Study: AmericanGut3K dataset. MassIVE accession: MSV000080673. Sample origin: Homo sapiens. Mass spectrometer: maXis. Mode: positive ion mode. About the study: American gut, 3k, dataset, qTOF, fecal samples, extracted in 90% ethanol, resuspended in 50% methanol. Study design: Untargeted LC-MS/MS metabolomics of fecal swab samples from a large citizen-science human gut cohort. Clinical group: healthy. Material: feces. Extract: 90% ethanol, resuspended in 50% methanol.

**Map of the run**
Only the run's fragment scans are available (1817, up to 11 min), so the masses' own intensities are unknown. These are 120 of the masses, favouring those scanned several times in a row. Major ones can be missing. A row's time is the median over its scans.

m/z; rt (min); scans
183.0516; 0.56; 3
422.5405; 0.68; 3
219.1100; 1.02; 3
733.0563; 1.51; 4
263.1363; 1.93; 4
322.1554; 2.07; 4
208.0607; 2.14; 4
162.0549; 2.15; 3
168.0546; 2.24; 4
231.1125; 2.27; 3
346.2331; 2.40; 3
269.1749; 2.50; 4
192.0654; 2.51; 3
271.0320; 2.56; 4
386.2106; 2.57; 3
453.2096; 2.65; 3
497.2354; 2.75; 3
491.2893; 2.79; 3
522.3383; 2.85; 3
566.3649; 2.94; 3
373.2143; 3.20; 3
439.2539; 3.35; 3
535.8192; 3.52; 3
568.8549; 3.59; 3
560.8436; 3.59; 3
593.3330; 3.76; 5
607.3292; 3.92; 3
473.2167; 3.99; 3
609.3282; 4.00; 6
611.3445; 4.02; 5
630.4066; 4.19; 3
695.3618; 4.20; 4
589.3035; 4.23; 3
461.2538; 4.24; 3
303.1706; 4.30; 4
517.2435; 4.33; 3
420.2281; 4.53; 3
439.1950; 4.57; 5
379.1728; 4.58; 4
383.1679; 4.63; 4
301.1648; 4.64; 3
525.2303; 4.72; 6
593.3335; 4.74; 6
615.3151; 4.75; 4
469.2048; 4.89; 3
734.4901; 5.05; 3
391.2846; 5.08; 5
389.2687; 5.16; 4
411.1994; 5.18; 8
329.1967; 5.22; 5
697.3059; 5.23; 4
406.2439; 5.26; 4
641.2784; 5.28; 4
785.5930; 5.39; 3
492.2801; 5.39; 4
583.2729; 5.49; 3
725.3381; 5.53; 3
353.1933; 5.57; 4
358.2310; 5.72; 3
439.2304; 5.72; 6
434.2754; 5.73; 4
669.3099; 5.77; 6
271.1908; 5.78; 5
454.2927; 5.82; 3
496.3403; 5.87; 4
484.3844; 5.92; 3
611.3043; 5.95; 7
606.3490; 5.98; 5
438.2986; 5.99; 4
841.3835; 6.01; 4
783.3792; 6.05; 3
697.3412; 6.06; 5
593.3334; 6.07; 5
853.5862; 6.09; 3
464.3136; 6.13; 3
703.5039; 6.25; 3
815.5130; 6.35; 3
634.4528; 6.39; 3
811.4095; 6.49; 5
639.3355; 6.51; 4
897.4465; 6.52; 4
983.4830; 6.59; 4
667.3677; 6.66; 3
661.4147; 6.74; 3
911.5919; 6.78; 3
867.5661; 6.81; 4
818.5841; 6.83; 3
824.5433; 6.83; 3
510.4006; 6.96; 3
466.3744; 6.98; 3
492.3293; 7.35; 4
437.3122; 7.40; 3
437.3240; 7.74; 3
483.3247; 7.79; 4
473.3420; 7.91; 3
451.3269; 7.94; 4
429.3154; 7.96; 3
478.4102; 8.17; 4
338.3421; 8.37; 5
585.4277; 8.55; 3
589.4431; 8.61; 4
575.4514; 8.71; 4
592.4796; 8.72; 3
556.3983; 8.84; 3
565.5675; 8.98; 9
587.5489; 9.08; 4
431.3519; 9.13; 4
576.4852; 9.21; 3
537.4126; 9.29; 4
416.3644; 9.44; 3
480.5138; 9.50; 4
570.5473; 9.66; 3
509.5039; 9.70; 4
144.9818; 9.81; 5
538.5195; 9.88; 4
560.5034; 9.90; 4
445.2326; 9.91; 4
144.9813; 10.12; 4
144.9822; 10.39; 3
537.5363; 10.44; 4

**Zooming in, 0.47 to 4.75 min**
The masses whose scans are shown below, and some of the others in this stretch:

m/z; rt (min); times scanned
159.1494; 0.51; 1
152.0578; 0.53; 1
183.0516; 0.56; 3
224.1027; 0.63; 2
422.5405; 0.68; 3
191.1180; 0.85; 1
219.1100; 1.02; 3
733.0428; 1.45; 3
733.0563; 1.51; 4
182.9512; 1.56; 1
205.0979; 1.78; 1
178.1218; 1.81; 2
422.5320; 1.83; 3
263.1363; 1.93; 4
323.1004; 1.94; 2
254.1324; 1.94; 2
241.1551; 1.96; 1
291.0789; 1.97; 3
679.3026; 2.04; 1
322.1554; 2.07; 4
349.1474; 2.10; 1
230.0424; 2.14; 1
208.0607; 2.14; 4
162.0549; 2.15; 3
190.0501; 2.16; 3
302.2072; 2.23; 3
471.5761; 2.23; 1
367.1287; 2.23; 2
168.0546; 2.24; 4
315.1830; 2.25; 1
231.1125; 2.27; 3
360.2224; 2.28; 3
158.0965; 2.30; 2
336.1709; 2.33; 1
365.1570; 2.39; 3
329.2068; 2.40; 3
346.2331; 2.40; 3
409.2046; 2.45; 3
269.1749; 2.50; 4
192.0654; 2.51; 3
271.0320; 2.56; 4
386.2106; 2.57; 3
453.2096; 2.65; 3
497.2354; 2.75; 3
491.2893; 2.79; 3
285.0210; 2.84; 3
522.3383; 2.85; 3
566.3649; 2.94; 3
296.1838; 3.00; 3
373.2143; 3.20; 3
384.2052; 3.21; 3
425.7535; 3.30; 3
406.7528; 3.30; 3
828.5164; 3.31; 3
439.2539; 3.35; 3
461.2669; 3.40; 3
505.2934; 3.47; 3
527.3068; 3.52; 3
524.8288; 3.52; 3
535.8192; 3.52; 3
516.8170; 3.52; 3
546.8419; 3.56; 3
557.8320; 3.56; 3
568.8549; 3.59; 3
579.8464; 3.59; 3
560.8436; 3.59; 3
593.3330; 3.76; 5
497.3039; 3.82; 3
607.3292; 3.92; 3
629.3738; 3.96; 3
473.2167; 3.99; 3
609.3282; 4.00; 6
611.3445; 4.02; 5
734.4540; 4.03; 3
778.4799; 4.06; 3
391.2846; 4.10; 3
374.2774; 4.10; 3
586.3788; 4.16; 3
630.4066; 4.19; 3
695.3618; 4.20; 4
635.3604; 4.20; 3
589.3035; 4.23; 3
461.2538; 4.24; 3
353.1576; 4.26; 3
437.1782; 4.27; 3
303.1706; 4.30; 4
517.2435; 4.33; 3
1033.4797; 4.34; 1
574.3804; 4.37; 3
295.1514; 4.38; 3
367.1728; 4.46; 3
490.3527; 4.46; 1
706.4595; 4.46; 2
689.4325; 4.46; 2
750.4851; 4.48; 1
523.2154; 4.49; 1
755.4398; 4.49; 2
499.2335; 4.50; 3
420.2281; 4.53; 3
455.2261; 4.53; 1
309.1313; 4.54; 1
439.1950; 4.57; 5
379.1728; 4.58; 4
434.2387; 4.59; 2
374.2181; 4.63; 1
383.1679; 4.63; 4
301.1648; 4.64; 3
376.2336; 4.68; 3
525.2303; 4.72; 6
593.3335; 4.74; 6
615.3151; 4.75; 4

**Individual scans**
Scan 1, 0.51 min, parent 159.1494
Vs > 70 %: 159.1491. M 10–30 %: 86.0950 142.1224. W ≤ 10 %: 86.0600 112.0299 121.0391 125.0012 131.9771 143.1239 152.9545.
The ion is C8H19N2O+. This scan alone may not settle the call.

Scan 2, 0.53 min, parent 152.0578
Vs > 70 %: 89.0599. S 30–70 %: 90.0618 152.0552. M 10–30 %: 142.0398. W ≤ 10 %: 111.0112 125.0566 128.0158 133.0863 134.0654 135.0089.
No confident formula. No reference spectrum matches.

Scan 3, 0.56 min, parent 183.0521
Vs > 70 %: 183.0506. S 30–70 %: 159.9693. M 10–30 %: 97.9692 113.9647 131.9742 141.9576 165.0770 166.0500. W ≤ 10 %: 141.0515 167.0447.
Tentative composition C6H7N4O3+. This scan alone may not settle the call.

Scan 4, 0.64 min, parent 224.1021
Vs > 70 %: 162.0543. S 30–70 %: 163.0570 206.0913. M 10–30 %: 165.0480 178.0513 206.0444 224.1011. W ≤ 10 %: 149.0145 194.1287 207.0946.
Ion C10H14N3O3+, likely [M+H]+ of C10H13N3O3; structure open. This scan alone may not settle the call. Confidence 0.77.
Peak formulas, by exact mass:
m/z 162.0543 C9H8NO2+ (loss of CH6N2O)
m/z 206.0913 C10H12N3O2+ (loss of H2O)
m/z 224.1011 C10H14N3O3+ precursor

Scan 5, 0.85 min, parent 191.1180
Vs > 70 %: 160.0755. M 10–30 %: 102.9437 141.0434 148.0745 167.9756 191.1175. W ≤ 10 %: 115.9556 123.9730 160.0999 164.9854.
Ion C11H15N2O+, likely [M+H]+ of C11H14N2O; structure open. Confidence 0.74.
Peak formulas, by exact mass:
m/z 148.0745 C9H10NO+ (loss of C2H5N)
m/z 160.0755 C10H10NO+ (loss of CH5N)
m/z 191.1175 C11H15N2O+ precursor
Ranked candidates for C11H14N2O [M+H]+:
alline, CN1CCC2(O)c3ccccc3NC12: 31%
N-Methylserotonin, CNCCc1c[nH]c2ccc(O)cc12: 6%
Norpsilocin, CNCCc1c[nH]c2cccc(O)c12: 5%
not listed: 58%

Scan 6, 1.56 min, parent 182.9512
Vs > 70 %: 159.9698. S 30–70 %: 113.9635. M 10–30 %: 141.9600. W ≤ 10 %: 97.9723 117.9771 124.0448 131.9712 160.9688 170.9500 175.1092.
Reads as inorganic or metal-containing ion. Confidence 0.80.

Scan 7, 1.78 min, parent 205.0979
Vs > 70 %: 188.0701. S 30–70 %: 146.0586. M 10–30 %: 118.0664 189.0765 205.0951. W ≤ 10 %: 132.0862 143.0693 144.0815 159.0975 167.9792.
[M+H]+ of C11H12N2O2; best candidate, uncertain: Tryptophan, NC(Cc1c[nH]c2ccccc12)C(=O)O. This scan alone may not settle the call. Confidence 0.69.
Peak formulas, by exact mass:
m/z 144.0815 C10H10N+ (loss of CH3NO2)
m/z 188.0701 C11H10NO2+ (loss of NH3)
m/z 205.0951 C11H13N2O2+ precursor
Ranked candidates for C11H12N2O2 [M+H]+:
Tryptophan, NC(Cc1c[nH]c2ccccc12)C(=O)O: 69%
not listed: 31%

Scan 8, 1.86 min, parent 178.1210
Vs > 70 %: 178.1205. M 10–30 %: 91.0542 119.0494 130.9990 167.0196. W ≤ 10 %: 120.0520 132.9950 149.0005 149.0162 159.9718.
Tentative composition C9H17NNaO+. This scan alone may not settle the call.

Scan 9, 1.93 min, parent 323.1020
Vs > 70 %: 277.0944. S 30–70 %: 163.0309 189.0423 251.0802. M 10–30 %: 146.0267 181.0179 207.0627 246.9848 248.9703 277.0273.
Tentative composition C18H15N2O4+. This scan alone may not settle the call.

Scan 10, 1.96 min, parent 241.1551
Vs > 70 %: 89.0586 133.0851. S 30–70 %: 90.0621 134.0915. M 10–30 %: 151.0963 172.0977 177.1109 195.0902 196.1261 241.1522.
Tentative composition C12H21N2O3+. This scan alone may not settle the call.

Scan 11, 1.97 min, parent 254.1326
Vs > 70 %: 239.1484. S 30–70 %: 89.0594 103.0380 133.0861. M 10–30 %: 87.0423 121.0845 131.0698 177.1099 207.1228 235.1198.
Fragments with one fitting formula: 89.0594 C4H9O2+. Commonly read as 89.0594 (polyethylene glycol unit), though other structures fit. No confident formula. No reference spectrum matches.

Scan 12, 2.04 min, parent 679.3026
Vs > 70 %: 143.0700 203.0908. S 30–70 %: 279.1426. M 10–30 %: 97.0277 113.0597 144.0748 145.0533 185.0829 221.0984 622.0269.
Ion C27H51O19+, likely [M+H]+ of C27H50O19; structure open. Confidence 0.78.
Peak formulas, by exact mass:
m/z 97.0277 C5H5O2+
m/z 113.0597 C6H9O2+
m/z 143.0700 C7H11O3+
m/z 203.0908 C9H15O5+
m/z 279.1426 C12H23O7+

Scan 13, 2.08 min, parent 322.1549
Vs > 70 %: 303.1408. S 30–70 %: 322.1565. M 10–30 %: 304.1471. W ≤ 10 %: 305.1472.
Tentative composition C19H20N3O2+. This scan alone may not settle the call.

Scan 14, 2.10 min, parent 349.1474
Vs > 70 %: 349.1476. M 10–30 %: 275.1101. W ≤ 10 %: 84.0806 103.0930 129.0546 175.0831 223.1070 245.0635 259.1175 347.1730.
Fragments with one fitting formula: 129.0546 C6H9O3+, 84.0806 C5H10N+. Commonly read as 84.0806 (lysine or pipecolate immonium), though other structures fit. No confident formula. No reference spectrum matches.

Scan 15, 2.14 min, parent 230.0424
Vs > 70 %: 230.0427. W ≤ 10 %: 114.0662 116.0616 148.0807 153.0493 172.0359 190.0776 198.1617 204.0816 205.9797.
The ion is C10H9NNaO4+. This ion alone may not settle the call.

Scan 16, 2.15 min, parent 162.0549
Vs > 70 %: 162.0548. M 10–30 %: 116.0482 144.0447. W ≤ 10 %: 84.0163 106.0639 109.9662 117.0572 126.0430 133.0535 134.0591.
Ion C9H8NO2+, likely [M+H]+ of C9H7NO2; structure open. This scan alone may not settle the call. Confidence 0.93.
Peak formulas, by exact mass:
m/z 134.0591 C8H8NO+ (loss of CO)
m/z 144.0447 C9H6NO+ (loss of H2O)
m/z 162.0548 C9H8NO2+ precursor

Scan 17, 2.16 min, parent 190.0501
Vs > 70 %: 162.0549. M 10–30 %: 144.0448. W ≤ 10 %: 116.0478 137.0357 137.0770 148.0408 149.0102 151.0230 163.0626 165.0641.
Ion C10H8NO3+, likely [M+H]+ of C10H7NO3; structure open. This scan alone may not settle the call. Confidence 0.80.
Peak formulas, by exact mass:
m/z 144.0448 C9H6NO+ (loss of CH2O2)
m/z 162.0549 C9H8NO2+ (loss of CO)
Ranked candidates for C10H7NO3 [M+H]+:
Kynurenic acid, O=C(O)c1cc(=O)c2ccccc2[nH]1: 12%
not listed: 88%

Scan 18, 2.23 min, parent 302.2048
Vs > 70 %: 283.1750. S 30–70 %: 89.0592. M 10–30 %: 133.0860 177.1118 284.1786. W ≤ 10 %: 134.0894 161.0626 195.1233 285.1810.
Probably not a sample metabolite as such: magnesium adduct ion, MgC16H31O2Na+. Confidence 0.53.

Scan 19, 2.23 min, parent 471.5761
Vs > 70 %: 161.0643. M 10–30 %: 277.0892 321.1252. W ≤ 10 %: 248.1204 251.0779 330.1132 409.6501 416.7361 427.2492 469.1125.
No confident formula. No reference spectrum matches.

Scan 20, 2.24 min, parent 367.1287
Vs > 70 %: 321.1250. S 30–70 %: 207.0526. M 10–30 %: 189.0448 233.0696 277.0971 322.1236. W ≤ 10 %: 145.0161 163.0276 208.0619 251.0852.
Tentative composition C20H19N2O5+. This scan alone may not settle the call.

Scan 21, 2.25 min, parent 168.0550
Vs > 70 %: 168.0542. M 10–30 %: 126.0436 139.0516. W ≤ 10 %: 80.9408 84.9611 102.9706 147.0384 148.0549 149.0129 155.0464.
Neutral losses: C2H2O to 126.0436. No confident formula. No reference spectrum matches.

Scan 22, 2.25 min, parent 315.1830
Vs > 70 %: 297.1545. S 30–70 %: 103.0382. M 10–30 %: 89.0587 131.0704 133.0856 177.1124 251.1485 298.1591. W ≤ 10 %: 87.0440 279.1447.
Probably not a sample metabolite as such: magnesium adduct ion, MgC15H31O3S+. Confidence 0.50.

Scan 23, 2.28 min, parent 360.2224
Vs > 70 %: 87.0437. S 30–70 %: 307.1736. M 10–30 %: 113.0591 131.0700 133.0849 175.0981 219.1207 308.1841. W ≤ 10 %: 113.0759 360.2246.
Fragments with one fitting formula: 131.0700 C6H11O3+, 87.0437 C4H7O2+. No confident formula. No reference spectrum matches.

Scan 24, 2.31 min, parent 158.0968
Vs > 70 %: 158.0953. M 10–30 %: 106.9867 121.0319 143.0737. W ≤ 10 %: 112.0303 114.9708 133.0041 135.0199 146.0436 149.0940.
The ion is C11H12N+. This scan alone may not settle the call.

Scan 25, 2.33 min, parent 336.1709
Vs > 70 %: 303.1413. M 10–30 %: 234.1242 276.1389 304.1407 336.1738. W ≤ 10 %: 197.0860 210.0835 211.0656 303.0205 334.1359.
Tentative composition C20H22N3O2+.

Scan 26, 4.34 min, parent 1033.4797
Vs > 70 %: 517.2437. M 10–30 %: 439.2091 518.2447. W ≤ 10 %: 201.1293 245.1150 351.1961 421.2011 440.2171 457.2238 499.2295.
The ion is C56H73O18+. Confidence 0.97.
Peak formulas, by exact mass:
m/z 351.1961 C23H27O3+
m/z 421.2011 C26H29O5+
m/z 517.2437 C28H37O9+

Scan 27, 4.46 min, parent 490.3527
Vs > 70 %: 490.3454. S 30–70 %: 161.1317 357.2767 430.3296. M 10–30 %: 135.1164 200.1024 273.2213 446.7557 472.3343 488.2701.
Neutral losses: C2H4O2 to 430.3296. Fragments with one fitting formula: 161.1317 C12H17+, 135.1164 C10H15+. No confident formula. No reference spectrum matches.

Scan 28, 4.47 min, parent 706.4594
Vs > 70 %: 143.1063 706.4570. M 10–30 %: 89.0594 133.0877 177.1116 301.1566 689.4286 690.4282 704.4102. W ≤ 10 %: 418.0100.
Tentative composition C32H68NO15+. This scan alone may not settle the call. Confidence 0.77.
Peak formulas, by exact mass:
m/z 89.0594 C4H9O2+
m/z 143.1063 C8H15O2+
m/z 689.4286 C32H65O15+ (loss of NH3)
m/z 690.4282 C31H64NO15+ (loss of CH4)
m/z 706.4570 C32H68NO15+ precursor

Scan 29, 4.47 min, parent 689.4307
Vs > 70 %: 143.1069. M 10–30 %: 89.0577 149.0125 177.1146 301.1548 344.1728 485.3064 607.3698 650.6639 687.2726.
Tentative composition C32H65O15+. This ion alone may not settle the call. Much of the strong signal is not assigned to this ion.

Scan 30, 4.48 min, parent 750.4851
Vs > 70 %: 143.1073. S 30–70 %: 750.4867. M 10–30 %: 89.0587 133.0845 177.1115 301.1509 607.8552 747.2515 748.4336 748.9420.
Tentative composition C34H72NO16+. This scan alone may not settle the call. Confidence 0.87.
Peak formulas, by exact mass:
m/z 89.0587 C4H9O2+
m/z 143.1073 C8H15O2+
m/z 301.1509 C14H23NO6+•
m/z 750.4867 C34H72NO16+ precursor

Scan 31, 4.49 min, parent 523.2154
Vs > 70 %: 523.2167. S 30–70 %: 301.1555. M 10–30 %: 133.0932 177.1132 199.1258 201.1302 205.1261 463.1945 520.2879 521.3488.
Tentative composition C24H36NaO11+. This scan alone may not settle the call. Much of the strong signal is not assigned to this ion.

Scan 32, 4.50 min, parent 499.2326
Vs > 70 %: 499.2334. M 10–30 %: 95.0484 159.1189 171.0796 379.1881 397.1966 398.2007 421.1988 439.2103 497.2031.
The ion is C28H35O8+. This scan alone may not settle the call.

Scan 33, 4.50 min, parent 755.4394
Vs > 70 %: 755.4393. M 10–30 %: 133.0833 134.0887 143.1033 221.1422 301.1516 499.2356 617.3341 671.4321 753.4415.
Tentative composition C34H68NaO16+. This ion alone may not settle the call.

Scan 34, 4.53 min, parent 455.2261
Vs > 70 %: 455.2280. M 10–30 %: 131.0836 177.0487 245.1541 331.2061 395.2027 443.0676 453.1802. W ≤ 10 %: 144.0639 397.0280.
No confident formula. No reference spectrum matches.

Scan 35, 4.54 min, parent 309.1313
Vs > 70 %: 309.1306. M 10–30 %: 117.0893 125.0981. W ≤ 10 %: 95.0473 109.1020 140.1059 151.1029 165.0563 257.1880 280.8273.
Tentative composition C14H22NaO6+. This scan alone may not settle the call.

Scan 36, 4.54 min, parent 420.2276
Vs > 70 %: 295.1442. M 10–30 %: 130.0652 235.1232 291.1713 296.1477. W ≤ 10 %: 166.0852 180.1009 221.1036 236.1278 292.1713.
Tentative composition C25H30N3O3+. Confidence 0.82.
Peak formulas, by exact mass:
m/z 130.0652 C9H8N+
m/z 166.0852 C9H12NO2+
m/z 180.1009 C10H14NO2+
m/z 235.1232 C16H15N2+
m/z 295.1442 C18H19N2O2+

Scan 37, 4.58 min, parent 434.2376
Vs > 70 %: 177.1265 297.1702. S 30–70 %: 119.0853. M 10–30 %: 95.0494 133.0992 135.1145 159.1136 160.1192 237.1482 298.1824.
Tentative composition C20H36NO9+. This scan alone may not settle the call. Confidence 0.82.
Peak formulas, by exact mass:
m/z 95.0494 C6H7O+
m/z 119.0853 C9H11+
m/z 177.1265 C12H17O+
m/z 237.1482 C14H21O3+
m/z 297.1702 C16H25O5+

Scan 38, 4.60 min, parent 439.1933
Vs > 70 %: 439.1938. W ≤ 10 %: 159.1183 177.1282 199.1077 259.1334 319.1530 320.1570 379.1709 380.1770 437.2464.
The ion is C20H32NaO9+. This scan alone may not settle the call.

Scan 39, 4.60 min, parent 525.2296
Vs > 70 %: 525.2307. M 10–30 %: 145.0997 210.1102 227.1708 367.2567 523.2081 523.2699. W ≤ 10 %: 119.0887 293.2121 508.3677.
Tentative composition C24H38NaO11+. This scan alone may not settle the call.

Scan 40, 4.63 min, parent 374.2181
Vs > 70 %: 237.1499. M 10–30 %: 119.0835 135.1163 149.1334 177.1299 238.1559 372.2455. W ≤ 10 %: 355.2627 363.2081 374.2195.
The ion is C18H32NO7+. This scan alone may not settle the call.

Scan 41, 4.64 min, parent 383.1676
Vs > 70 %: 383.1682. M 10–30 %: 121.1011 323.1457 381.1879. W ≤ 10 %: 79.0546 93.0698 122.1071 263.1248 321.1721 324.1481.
Ion C17H28NaO8+, likely [M+Na]+ of C17H28O8; structure open. Confidence 0.94. Class: Carboxylic acids and derivatives.
Peak formulas, by exact mass:
m/z 79.0546 C6H7+
m/z 93.0698 C7H9+
m/z 121.1011 C9H13+
m/z 263.1248 C13H20NaO4+
m/z 323.1457 C15H24NaO6+ (loss of C2H4O2)
m/z 383.1682 C17H28NaO8+ precursor
Ranked candidates for C17H28O8 [M+Na]+:
4,6,8-triacetyloxynonan-2-yl acetate, CC(=O)OC(C)CC(CC(CC(C)OC(C)=O)OC(C)=O)OC(C)=O: 25%
[5-acetyloxy-3,3-bis(2-acetyloxyethyl)pentyl] acetate, CC(=O)OCCC(CCOC(C)=O)(CCOC(C)=O)CCOC(C)=O: 23%
[(2R,3R,4R,5S)-3,4,5-triacetyloxynonan-2-yl] acetate, CCCCC(OC(C)=O)C(OC(C)=O)C(OC(C)=O)C(C)OC(C)=O: 8%
not listed: 44%

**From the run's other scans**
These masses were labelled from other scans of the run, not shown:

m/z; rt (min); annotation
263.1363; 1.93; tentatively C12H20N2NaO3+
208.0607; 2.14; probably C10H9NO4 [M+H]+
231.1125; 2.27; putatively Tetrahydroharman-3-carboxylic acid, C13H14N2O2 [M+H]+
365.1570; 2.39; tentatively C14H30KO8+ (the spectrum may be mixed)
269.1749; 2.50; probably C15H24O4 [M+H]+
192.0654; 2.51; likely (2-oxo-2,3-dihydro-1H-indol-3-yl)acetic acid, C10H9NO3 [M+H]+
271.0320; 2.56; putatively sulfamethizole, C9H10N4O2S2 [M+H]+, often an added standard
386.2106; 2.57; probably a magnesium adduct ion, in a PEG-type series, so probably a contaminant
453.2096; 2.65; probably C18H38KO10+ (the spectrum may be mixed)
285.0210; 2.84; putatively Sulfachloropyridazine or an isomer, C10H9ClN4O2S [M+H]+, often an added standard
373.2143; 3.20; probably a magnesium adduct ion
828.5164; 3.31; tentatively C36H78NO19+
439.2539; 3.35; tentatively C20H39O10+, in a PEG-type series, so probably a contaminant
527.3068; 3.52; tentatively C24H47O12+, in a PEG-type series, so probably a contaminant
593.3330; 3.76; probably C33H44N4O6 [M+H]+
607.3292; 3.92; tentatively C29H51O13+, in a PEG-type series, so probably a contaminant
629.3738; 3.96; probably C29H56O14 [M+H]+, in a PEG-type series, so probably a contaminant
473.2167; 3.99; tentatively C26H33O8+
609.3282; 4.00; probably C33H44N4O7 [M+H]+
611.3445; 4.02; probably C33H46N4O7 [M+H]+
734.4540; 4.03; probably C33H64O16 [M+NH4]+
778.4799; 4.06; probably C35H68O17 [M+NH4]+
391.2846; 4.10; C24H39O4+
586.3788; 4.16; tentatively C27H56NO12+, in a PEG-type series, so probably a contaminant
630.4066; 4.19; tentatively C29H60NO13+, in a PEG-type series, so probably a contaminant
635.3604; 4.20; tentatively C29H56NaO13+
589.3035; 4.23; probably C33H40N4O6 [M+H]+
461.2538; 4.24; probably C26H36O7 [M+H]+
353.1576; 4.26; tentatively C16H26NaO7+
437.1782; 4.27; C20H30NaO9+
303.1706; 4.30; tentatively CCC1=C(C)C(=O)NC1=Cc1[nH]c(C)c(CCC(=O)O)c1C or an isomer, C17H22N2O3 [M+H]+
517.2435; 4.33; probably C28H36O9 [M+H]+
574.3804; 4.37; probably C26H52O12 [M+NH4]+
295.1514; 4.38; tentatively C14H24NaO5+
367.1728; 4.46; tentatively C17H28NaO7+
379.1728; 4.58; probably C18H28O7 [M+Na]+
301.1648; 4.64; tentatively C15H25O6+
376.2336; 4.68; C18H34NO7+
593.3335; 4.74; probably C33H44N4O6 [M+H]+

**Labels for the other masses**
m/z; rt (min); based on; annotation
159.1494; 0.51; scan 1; probably C8H19N2O+
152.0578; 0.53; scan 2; unlabelled
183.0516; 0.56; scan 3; tentatively C6H7N4O3+
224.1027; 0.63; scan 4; probably C10H13N3O3 [M+H]+
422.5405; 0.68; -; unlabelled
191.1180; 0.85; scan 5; probably C11H14N2O [M+H]+
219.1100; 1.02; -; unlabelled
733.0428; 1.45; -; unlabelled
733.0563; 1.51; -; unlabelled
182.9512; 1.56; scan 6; probably an inorganic or metal-containing ion
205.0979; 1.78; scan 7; tentatively Tryptophan, C11H12N2O2 [M+H]+
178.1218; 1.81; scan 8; tentatively C9H17NNaO+
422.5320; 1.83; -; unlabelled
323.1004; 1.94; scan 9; tentatively C18H15N2O4+
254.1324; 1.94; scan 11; unlabelled
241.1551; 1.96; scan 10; tentatively C12H21N2O3+
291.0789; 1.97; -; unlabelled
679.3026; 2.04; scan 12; probably C27H50O19 [M+H]+
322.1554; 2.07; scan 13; tentatively C19H20N3O2+
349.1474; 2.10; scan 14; unlabelled
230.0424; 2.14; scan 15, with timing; probably [M+Na]+ of the molecule that gives 208.0607 (C10H9NO4)
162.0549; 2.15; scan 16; probably C9H7NO2 [M+H]+
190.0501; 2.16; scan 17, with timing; probably [M+H-H2O]+ of the molecule that gives 208.0607 (C10H9NO4)
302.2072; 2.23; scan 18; probably a magnesium adduct ion
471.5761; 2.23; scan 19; unlabelled
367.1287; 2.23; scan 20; tentatively C20H19N2O5+
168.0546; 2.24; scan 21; unlabelled
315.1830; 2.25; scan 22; probably a magnesium adduct ion
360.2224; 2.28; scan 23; unlabelled
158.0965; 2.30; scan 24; probably C11H12N+
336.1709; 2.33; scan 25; tentatively C20H22N3O2+
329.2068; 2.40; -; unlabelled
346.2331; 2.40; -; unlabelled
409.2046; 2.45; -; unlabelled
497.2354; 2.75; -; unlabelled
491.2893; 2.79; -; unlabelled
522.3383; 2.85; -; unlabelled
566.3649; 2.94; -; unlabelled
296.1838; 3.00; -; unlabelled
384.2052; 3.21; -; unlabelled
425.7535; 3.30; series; probably a PEG-type polymer or detergent, one of a series with steps of C2H4O
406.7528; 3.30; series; probably a PEG-type polymer or detergent, one of a series with steps of C2H4O
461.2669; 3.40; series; probably a PEG-type polymer or detergent, one of a series with steps of C2H4O
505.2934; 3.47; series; probably a PEG-type polymer or detergent, one of a series with steps of C2H4O
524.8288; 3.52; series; probably a PEG-type polymer or detergent, one of a series with steps of C2H4O
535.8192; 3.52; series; probably a PEG-type polymer or detergent, one of a series with steps of C2H4O
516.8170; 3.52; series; probably a PEG-type polymer or detergent, one of a series with steps of C2H4O
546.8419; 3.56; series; probably a PEG-type polymer or detergent, one of a series with steps of C2H4O
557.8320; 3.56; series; probably a PEG-type polymer or detergent, one of a series with steps of C2H4O
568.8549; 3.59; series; probably a PEG-type polymer or detergent, one of a series with steps of C2H4O
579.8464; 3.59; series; probably a PEG-type polymer or detergent, one of a series with steps of C2H4O
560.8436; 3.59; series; probably a PEG-type polymer or detergent, one of a series with steps of C2H4O
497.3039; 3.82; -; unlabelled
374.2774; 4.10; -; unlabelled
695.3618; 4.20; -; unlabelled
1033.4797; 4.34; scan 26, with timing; probably [2M+H]+ of the molecule that gives 517.2435 (C28H36O9)
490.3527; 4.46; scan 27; unlabelled
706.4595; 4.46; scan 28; tentatively C32H68NO15+
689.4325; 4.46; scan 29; tentatively C32H65O15+ (the spectrum may be mixed)
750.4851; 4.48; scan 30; tentatively C34H72NO16+
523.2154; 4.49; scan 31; tentatively C24H36NaO11+ (the spectrum may be mixed)
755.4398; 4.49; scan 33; tentatively C34H68NaO16+
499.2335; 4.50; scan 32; probably C28H35O8+
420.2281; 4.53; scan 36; tentatively C25H30N3O3+
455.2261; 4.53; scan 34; unlabelled
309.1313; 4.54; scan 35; tentatively C14H22NaO6+
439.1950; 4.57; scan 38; probably C20H32NaO9+
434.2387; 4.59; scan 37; tentatively C20H36NO9+
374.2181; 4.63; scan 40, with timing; probably [M+NH4]+ of the molecule that gives 379.1728 (C18H28O7)
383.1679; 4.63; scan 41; probably C17H28O8 [M+Na]+
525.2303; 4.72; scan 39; tentatively C24H38NaO11+
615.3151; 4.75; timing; probably [M+Na]+ of the molecule that gives 593.3335 (C33H44N4O6)

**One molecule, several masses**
- At 2.14 min, 3 masses probably come from one molecule, C10H9NO4: 208.0607 [M+H]+, 230.0424 [M+Na]+ and 190.0501 [M+H-H2O]+.
- At 4.33 min, 2 masses probably come from one molecule, C28H36O9: 517.2435 [M+H]+ and 1033.4797 [2M+H]+.
- At 4.58 min, 2 masses probably come from one molecule, C18H28O7: 379.1728 [M+Na]+ and 374.2181 [M+NH4]+.
- At 4.74 min, 2 masses probably come from one molecule, C33H44N4O6: 593.3335 [M+H]+ and 615.3151 [M+Na]+.